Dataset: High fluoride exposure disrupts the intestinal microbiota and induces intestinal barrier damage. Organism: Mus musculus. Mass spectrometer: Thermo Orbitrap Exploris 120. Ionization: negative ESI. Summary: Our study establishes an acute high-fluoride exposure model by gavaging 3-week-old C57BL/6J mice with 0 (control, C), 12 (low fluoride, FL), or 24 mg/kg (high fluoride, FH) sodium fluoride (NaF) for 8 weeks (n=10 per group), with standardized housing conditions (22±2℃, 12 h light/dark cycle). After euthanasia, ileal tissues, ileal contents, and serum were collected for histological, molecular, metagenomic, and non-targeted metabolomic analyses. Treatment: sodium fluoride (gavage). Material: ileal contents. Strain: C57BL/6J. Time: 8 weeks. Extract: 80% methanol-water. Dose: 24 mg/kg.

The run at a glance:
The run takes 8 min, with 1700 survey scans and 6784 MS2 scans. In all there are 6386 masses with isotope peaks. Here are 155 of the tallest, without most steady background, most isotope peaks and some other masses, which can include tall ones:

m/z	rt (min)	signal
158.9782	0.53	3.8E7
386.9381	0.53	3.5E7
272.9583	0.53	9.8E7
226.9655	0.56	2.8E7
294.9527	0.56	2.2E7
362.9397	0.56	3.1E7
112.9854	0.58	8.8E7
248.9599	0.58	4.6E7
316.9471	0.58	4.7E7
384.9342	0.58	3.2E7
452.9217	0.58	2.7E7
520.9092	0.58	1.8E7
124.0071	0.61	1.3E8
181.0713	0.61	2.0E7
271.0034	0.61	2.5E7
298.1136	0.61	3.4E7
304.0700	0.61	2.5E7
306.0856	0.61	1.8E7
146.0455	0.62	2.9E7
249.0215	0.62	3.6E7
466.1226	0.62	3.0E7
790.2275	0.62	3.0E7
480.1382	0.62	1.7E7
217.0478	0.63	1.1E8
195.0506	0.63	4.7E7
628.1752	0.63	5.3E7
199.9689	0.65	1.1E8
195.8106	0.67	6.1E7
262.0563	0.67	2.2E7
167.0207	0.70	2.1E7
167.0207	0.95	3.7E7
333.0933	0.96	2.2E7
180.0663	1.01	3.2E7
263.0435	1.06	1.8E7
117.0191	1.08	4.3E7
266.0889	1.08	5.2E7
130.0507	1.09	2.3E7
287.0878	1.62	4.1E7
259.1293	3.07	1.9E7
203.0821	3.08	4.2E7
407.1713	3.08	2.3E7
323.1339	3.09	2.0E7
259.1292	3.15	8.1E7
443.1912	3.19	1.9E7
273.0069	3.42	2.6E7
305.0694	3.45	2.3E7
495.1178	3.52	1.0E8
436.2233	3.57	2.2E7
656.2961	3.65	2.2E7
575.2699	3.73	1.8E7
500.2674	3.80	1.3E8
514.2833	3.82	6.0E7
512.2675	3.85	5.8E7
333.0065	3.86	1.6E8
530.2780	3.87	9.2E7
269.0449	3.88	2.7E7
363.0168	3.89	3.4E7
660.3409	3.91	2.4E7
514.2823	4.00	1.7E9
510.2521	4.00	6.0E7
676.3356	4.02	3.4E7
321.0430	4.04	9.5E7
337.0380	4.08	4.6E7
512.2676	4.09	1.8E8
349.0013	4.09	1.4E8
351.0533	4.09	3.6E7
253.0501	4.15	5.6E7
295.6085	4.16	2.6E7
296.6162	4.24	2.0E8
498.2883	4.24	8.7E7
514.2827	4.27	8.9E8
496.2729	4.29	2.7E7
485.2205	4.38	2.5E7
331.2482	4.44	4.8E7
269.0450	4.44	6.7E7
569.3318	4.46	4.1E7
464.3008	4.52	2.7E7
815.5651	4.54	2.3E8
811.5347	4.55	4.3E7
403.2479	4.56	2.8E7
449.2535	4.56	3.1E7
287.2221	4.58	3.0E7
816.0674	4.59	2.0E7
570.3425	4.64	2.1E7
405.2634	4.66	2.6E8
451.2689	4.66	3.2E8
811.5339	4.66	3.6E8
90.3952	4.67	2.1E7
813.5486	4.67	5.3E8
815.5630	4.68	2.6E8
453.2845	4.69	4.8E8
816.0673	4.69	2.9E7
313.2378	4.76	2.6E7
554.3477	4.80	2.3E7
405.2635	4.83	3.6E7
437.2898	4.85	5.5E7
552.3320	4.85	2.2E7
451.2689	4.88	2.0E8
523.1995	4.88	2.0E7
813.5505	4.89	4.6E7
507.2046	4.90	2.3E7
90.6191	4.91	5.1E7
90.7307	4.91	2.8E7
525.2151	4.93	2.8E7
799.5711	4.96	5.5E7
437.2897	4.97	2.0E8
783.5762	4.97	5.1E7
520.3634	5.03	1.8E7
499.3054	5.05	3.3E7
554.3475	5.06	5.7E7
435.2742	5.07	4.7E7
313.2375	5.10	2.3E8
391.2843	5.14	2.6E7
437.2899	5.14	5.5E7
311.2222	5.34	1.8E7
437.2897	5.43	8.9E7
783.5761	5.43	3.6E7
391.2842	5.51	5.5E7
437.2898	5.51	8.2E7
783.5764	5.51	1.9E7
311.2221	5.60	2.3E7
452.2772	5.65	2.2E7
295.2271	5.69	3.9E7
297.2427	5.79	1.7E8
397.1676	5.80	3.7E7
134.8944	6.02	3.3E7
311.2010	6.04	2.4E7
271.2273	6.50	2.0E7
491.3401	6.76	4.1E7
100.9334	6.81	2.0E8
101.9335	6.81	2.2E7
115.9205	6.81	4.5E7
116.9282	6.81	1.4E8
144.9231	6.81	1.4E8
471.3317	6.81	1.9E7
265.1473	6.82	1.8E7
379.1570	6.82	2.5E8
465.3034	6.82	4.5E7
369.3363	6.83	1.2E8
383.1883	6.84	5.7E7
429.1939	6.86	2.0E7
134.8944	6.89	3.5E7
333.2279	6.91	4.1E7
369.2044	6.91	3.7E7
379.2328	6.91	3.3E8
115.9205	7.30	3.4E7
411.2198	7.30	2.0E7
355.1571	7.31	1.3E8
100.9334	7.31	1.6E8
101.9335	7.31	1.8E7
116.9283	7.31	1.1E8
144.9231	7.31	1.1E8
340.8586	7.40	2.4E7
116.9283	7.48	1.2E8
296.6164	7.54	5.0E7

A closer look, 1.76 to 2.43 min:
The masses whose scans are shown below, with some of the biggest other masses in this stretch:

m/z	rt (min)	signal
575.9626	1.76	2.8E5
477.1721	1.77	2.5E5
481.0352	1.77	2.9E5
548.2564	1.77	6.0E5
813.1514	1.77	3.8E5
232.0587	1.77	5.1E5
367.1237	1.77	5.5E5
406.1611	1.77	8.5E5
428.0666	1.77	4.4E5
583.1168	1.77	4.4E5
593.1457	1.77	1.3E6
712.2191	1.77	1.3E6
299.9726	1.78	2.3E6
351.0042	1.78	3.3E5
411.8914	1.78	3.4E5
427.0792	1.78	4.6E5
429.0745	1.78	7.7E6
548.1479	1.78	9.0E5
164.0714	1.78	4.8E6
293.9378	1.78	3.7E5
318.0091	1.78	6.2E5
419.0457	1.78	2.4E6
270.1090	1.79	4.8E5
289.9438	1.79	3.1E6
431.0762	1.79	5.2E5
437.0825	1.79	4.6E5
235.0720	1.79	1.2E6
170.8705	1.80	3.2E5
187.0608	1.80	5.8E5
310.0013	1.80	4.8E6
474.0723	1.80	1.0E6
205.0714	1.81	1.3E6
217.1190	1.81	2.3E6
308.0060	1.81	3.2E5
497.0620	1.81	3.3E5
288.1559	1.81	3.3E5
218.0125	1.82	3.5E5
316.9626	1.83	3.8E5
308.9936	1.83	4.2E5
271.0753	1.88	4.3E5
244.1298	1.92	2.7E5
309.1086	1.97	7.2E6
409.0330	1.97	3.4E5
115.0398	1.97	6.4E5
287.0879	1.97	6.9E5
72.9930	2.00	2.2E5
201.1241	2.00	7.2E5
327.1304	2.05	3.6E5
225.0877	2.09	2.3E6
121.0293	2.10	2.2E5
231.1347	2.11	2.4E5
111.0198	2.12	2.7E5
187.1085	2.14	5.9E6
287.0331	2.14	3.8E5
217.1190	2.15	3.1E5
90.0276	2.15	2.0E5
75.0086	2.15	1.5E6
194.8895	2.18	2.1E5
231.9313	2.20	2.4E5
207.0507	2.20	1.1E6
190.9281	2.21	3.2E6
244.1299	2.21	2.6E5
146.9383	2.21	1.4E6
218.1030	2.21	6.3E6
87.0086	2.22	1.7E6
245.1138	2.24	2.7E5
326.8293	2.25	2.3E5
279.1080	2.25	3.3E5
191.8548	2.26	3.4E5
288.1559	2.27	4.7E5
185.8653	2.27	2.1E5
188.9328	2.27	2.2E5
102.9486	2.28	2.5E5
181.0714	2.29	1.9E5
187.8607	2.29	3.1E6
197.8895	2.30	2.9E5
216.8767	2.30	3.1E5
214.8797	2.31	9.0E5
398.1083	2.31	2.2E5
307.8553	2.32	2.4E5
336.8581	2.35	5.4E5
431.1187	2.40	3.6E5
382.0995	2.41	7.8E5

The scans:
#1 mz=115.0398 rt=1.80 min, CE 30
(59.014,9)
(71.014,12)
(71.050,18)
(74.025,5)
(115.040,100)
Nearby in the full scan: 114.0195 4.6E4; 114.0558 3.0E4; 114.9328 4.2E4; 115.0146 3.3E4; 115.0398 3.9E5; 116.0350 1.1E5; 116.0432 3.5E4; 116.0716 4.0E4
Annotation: Fragment formulas: 71.050 C4H7O-, 71.014 C3H3O2-. Likely formula C5H8O3 ([M-H]-, ion C5H7O3-).
Structure candidates for C5H8O3 [M-H]-, most likely first:
  5-oxopentanoate, O=CCCCC(=O)O 0.34
  something else 0.66

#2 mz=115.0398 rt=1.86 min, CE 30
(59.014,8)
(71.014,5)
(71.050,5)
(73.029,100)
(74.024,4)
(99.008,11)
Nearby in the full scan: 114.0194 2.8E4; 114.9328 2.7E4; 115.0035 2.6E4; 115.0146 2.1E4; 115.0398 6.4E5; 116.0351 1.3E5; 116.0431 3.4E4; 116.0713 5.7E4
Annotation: Fragment formulas: 99.008 C4H3O3-, 73.029 C3H5O2-, 71.014 C3H3O2-, 59.014 C2H3O2-. Likely formula C5H8O3 ([M-H]-, ion C5H7O3-).
Structure candidates for C5H8O3 [M-H]-, most likely first:
  3-hydroxypentane-2,4-dione, CC(=O)C(O)C(C)=O 0.07
  2-hydroxyprop-2-enyl acetate, C=C(O)COC(C)=O 0.04
  something else 0.89

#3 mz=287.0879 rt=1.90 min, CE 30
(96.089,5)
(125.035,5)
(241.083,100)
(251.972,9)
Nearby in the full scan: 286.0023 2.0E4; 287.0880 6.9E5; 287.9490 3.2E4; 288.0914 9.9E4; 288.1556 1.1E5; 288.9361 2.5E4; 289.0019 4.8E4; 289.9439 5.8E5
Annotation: Fragment formulas: 241.083 C10H13N2O5-, 125.035 C5H5N2O2-. The ion is C11H15N2O7-. Likely class: Pyrimidine nucleosides.

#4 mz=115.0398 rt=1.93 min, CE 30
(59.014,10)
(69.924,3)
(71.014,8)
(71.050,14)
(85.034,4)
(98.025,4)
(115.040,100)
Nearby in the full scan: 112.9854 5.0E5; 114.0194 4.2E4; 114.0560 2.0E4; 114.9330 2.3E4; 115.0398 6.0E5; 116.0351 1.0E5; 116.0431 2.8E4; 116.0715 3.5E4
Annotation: Likely formula C5H8O3 ([M-H]-, ion C5H7O3-).
Structure candidates for C5H8O3 [M-H]-, most likely first:
  5-oxopentanoate, O=CCCCC(=O)O 0.21
  something else 0.79

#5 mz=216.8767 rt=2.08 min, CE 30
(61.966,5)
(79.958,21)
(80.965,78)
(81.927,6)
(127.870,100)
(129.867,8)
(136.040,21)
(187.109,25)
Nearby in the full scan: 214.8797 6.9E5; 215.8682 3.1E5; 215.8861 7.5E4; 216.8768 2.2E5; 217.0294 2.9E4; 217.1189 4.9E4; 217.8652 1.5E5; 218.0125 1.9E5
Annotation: Reads as inorganic or metal-containing ion.

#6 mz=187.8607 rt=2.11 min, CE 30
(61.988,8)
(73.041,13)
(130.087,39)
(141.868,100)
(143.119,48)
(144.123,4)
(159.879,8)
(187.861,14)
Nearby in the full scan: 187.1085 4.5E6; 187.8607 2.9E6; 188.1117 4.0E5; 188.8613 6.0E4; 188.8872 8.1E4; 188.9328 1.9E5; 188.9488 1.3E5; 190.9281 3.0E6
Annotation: Reads as inorganic or metal-containing ion. This scan alone may not settle the call. The spectrum may be mixed.

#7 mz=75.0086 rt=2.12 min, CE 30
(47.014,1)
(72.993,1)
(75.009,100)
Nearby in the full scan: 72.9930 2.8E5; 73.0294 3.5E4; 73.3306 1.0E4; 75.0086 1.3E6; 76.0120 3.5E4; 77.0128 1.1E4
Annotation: Losses from the precursor: CO to 47.014. The ion is C2H3O3-. May be an in-source fragment.

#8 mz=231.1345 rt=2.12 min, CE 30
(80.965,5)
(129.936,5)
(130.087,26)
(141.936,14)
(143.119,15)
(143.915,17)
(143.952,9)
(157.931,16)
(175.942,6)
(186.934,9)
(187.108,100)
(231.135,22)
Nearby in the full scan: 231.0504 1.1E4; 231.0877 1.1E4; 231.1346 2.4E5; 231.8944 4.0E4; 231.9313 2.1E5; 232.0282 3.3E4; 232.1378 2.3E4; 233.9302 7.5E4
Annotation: Peaks explained: 187.108 C8H15N2O3-, 143.119 C7H15N2O-, 130.087 C6H12NO2-. Likely formula C10H20N2O4 ([M-H]-, ion C10H19N2O4-).
Structure candidates for C10H20N2O4 [M-H]-, most likely first:
  Threonylleucine, CC(C)CC(NC(=O)C(N)C(C)O)C(=O)O 0.24
  Thr-Ile, CCC(C)C(NC(=O)C(N)C(C)O)C(=O)O 0.13
  something else 0.63

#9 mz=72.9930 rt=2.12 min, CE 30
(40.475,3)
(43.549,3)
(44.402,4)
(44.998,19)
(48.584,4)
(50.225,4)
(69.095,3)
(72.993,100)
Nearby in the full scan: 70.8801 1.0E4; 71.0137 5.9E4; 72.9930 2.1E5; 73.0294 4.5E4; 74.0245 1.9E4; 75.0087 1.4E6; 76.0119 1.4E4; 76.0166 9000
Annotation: Losses from the precursor: CO to 44.998. The ion is C2HO3-. This scan alone may not settle the call.

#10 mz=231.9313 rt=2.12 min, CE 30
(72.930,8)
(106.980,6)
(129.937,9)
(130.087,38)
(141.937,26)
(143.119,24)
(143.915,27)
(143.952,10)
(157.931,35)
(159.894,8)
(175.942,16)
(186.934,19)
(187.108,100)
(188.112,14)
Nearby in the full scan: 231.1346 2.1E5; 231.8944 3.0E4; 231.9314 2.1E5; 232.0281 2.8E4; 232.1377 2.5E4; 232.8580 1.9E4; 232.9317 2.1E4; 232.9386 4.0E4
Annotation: Reads as inorganic or metal-containing ion. This scan alone may not settle the call. The spectrum may be mixed.

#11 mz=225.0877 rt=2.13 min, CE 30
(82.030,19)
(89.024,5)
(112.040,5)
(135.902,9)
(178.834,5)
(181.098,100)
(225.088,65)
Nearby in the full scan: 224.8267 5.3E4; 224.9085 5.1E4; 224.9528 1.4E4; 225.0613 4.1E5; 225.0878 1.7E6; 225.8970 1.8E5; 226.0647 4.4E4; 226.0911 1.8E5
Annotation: Losses from the precursor: CO2 to 181.098. Peaks explained: 181.098 C9H13N2O2-, 112.040 C5H6NO2-, 82.030 C4H4NO-. [M-H]- of C10H14N2O4; probably PyroGlu-Pro, O=C1CCC(C(=O)N2CCCC2C(=O)O)N1 or a near isomer.

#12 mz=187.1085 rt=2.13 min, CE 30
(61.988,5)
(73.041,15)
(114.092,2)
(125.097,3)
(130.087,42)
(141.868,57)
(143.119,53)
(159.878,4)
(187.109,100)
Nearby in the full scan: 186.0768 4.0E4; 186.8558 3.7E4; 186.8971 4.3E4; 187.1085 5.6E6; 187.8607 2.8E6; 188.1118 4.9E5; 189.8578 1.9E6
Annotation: Losses from the precursor: CO2 to 143.119. The ion is C8H15N2O3-. May be an in-source fragment.

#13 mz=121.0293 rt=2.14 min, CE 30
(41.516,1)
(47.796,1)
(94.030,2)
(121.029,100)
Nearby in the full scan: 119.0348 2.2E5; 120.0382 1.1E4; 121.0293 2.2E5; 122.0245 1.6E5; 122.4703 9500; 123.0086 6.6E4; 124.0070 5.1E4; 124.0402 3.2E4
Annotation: The ion is C7H5O2-. This scan alone may not settle the call.

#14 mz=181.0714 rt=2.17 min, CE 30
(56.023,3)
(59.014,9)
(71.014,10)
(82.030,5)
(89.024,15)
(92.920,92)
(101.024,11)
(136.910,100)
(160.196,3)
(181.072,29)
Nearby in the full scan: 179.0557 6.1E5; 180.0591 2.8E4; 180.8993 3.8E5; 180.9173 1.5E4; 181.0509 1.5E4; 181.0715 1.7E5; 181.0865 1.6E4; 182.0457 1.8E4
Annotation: The ion is C6H13O6-. Much of the strong signal is not assigned to this ion. The spectrum may be mixed.

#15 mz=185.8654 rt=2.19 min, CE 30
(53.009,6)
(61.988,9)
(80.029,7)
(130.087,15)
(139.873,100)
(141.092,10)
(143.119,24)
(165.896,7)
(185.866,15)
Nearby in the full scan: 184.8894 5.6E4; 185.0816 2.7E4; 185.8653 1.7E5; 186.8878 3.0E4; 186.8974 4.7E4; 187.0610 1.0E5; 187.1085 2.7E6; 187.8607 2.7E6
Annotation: Reads as inorganic or metal-containing ion. This scan alone may not settle the call.

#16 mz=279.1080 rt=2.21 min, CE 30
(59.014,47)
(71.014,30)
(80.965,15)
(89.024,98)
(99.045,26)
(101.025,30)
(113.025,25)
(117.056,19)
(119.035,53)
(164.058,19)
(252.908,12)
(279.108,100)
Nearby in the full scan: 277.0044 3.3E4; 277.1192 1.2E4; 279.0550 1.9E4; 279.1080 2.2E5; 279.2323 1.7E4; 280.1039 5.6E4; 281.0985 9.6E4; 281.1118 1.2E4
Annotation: Assigned ions: 119.035 C4H7O4-, 101.025 C4H5O3-, 99.045 C5H7O2-, 89.024 C3H5O3-, 71.014 C3H3O2-, 59.014 C2H3O2-. The ion is C11H19O8-.

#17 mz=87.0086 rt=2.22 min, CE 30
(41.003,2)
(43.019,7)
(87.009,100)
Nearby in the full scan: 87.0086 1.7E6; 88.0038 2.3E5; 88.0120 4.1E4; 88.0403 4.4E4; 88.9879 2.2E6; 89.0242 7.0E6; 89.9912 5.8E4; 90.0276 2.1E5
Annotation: Losses from the precursor: CO2 to 43.019, CH2O2 to 41.003. Assigned ions: 43.019 C2H3O-, 41.003 C2HO-. The ion is C3H3O3-.

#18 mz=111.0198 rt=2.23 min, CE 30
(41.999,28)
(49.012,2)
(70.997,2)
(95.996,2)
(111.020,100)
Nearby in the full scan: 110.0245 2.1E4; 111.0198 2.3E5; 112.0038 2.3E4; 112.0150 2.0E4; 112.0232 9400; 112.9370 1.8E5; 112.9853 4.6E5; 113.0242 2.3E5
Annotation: Likely formula C4H4N2O2 ([M-H]-, ion C4H3N2O2-).
Structure candidates for C4H4N2O2 [M-H]-, most likely first:
  Uracil, O=c1cc[nH]c(=O)[nH]1 0.37
  something else 0.63

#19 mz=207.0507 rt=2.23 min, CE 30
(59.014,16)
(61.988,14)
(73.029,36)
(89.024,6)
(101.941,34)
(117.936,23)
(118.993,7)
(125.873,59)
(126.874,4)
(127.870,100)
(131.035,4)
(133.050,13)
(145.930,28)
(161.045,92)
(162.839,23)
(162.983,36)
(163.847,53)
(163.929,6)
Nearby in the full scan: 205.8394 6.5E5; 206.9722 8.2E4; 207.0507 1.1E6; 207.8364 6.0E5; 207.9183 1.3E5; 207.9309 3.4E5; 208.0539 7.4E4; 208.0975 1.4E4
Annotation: Losses from the precursor: CH2O2 to 161.045, C2H2O3 to 133.050. Peaks explained: 161.045 C6H9O5-, 73.029 C3H5O2-, 59.014 C2H3O2-. The ion is C7H11O7-. Much of the strong signal is not assigned to this ion.

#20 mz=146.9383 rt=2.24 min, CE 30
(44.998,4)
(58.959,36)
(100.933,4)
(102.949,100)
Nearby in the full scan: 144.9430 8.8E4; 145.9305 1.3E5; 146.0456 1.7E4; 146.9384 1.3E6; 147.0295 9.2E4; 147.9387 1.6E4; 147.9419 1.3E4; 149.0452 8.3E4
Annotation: Probably not a sample metabolite as such: iron adduct ion, FeC2H3O4-.

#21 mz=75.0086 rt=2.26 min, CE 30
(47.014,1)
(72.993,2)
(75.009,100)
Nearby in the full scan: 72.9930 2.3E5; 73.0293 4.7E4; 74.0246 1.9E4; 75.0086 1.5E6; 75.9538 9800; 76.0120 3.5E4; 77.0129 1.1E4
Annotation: Losses from the precursor: CO to 47.014. The ion is C2H3O3-. May be an in-source fragment.

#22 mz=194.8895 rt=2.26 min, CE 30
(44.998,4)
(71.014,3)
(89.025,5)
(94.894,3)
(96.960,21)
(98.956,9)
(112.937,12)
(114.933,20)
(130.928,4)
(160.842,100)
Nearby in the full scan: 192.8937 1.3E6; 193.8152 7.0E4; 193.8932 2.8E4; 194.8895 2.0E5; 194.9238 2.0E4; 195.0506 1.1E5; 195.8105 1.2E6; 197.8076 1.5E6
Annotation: Reads as inorganic or metal-containing ion.

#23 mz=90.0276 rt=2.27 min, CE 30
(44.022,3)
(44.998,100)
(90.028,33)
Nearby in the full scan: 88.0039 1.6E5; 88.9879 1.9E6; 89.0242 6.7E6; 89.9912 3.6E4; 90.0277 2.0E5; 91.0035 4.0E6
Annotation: The ion is C3H5O3-. The selected precursor is its M+1 isotope peak.

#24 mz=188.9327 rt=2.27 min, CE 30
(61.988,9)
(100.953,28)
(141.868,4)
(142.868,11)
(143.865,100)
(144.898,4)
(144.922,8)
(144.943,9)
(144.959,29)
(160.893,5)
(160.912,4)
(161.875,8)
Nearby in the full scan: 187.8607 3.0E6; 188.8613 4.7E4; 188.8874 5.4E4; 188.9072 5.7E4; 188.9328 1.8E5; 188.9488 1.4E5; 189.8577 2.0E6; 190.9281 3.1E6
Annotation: Reads as inorganic or metal-containing ion. The spectrum may be mixed.

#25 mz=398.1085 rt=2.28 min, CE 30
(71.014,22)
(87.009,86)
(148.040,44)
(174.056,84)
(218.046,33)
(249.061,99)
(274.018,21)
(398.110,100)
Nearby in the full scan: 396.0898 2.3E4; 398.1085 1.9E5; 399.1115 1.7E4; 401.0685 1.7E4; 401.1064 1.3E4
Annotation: Likely formula C17H21NO10 ([M-H]-, ion C17H20NO10-).

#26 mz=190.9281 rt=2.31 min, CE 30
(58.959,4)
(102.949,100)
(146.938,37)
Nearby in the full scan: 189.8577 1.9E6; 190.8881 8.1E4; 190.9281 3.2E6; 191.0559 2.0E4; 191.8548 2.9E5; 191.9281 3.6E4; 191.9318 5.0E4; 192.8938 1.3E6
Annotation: Reads as inorganic or metal-containing ion.

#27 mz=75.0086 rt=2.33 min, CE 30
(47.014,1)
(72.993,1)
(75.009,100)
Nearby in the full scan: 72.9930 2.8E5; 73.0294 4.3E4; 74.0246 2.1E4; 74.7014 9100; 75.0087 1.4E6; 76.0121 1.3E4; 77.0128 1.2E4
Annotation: Losses from the precursor: CO to 47.014. The ion is C2H3O3-. May be an in-source fragment.

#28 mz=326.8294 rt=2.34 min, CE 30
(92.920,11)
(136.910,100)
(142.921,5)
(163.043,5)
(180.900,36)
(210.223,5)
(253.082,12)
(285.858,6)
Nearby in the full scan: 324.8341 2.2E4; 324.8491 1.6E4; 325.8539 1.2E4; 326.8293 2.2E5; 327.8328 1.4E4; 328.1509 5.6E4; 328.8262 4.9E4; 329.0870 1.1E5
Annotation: Reads as inorganic or metal-containing ion.

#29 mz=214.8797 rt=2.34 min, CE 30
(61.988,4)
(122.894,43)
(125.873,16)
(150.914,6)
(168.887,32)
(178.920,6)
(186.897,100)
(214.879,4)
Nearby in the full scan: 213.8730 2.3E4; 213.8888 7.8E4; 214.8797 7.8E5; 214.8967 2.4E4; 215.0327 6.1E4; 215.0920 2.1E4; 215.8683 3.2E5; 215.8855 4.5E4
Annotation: Reads as inorganic or metal-containing ion.

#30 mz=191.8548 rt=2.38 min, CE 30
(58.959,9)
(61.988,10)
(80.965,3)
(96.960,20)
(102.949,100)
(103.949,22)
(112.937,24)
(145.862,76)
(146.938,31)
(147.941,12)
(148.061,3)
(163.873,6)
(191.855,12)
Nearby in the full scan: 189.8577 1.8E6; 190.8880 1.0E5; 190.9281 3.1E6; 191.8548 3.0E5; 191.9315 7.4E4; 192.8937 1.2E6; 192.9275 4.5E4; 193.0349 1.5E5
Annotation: Reads as inorganic or metal-containing ion.

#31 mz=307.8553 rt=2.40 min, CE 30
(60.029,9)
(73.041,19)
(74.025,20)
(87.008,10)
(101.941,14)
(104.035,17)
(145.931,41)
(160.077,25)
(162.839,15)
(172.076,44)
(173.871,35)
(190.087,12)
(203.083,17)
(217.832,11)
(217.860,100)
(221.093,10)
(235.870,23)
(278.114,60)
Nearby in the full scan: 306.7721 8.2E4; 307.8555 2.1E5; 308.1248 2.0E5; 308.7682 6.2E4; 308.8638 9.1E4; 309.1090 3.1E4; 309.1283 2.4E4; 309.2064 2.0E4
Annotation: Probably not a sample metabolite as such: iron adduct ion, Fe2C4H4O9-. The spectrum may be mixed.

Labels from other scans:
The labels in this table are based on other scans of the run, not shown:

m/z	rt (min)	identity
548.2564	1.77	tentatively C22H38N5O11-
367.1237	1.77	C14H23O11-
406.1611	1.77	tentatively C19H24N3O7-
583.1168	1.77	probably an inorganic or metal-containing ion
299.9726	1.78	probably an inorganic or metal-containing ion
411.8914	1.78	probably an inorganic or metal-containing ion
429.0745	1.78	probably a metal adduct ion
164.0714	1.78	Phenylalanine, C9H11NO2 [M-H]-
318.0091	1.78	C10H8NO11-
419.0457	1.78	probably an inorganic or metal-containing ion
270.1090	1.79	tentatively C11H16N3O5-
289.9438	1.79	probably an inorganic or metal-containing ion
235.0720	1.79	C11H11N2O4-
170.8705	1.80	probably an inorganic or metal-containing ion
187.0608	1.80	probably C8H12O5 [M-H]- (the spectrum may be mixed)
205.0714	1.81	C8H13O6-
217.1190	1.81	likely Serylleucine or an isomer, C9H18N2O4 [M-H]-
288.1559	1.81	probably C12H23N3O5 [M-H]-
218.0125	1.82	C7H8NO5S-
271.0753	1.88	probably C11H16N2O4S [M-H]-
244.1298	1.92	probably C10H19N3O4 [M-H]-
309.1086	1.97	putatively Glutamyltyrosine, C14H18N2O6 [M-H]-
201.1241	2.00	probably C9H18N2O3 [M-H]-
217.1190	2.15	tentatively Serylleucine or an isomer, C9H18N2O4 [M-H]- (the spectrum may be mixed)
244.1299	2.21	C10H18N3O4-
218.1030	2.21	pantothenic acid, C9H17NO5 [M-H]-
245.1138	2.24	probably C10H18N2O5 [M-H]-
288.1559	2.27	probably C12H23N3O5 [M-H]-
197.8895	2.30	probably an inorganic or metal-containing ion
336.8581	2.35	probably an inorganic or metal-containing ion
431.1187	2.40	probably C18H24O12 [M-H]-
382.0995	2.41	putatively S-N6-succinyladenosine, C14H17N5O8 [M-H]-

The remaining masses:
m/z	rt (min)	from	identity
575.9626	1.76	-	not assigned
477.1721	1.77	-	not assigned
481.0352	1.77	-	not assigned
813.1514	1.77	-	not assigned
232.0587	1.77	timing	probably [M-H+HCOONa]- of the molecule that gives 164.0714 (Phenylalanine)
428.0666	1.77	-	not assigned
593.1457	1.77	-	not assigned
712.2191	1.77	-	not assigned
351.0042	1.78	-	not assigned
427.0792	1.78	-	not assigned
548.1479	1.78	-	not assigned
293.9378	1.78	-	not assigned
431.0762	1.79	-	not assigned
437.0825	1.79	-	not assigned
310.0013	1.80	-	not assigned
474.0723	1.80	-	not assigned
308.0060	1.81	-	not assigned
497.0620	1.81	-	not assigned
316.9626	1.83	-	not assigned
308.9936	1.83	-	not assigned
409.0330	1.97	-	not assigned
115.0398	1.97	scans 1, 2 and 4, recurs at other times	probably C5H8O3 [M-H]- (perhaps background, or a peak's tail)
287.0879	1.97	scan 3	C11H15N2O7-
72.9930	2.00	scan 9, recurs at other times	probably C2HO3- (perhaps background, or a peak's tail)
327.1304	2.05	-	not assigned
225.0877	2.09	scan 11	likely PyroGlu-Pro or an isomer, C10H14N2O4 [M-H]-
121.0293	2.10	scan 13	probably C7H5O2-
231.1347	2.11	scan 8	probably C10H20N2O4 [M-H]-
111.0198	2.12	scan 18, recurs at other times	probably C4H4N2O2 [M-H]- (perhaps background, or a peak's tail)
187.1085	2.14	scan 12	C8H15N2O3-
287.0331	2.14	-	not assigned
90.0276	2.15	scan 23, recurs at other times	perhaps an isotope peak of C3H5O3- (perhaps background, or a peak's tail)
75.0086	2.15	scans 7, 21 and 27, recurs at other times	probably C2H3O3- (perhaps background, or a peak's tail)
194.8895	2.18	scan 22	probably an inorganic or metal-containing ion
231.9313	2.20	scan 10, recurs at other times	probably an inorganic or metal-containing ion (perhaps background, or a peak's tail)
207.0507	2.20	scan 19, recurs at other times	probably C7H11O7- (the spectrum may be mixed) (perhaps background, or a peak's tail)
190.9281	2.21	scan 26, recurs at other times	probably an inorganic or metal-containing ion (perhaps background, or a peak's tail)
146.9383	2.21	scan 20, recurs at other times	probably an iron adduct ion (perhaps background, or a peak's tail)
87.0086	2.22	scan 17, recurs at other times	C3H3O3- (perhaps background, or a peak's tail)
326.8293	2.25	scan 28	probably an inorganic or metal-containing ion
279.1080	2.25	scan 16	C11H19O8-
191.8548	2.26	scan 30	probably an inorganic or metal-containing ion
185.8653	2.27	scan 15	probably an inorganic or metal-containing ion
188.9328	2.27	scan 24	probably an inorganic or metal-containing ion
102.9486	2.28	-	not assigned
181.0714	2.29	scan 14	probably C6H13O6- (the spectrum may be mixed)
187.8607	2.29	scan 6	probably an inorganic or metal-containing ion
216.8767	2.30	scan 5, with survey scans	probably an isotope peak of 214.8797
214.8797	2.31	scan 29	probably an inorganic or metal-containing ion
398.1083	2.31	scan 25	probably C17H21NO10 [M-H]-
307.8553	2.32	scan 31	probably an iron adduct ion

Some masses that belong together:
- At 1.78 min, 2 masses probably come from one molecule, Phenylalanine (C9H11NO2): 164.0714 [M-H]- and 232.0587 [M-H+HCOONa]-.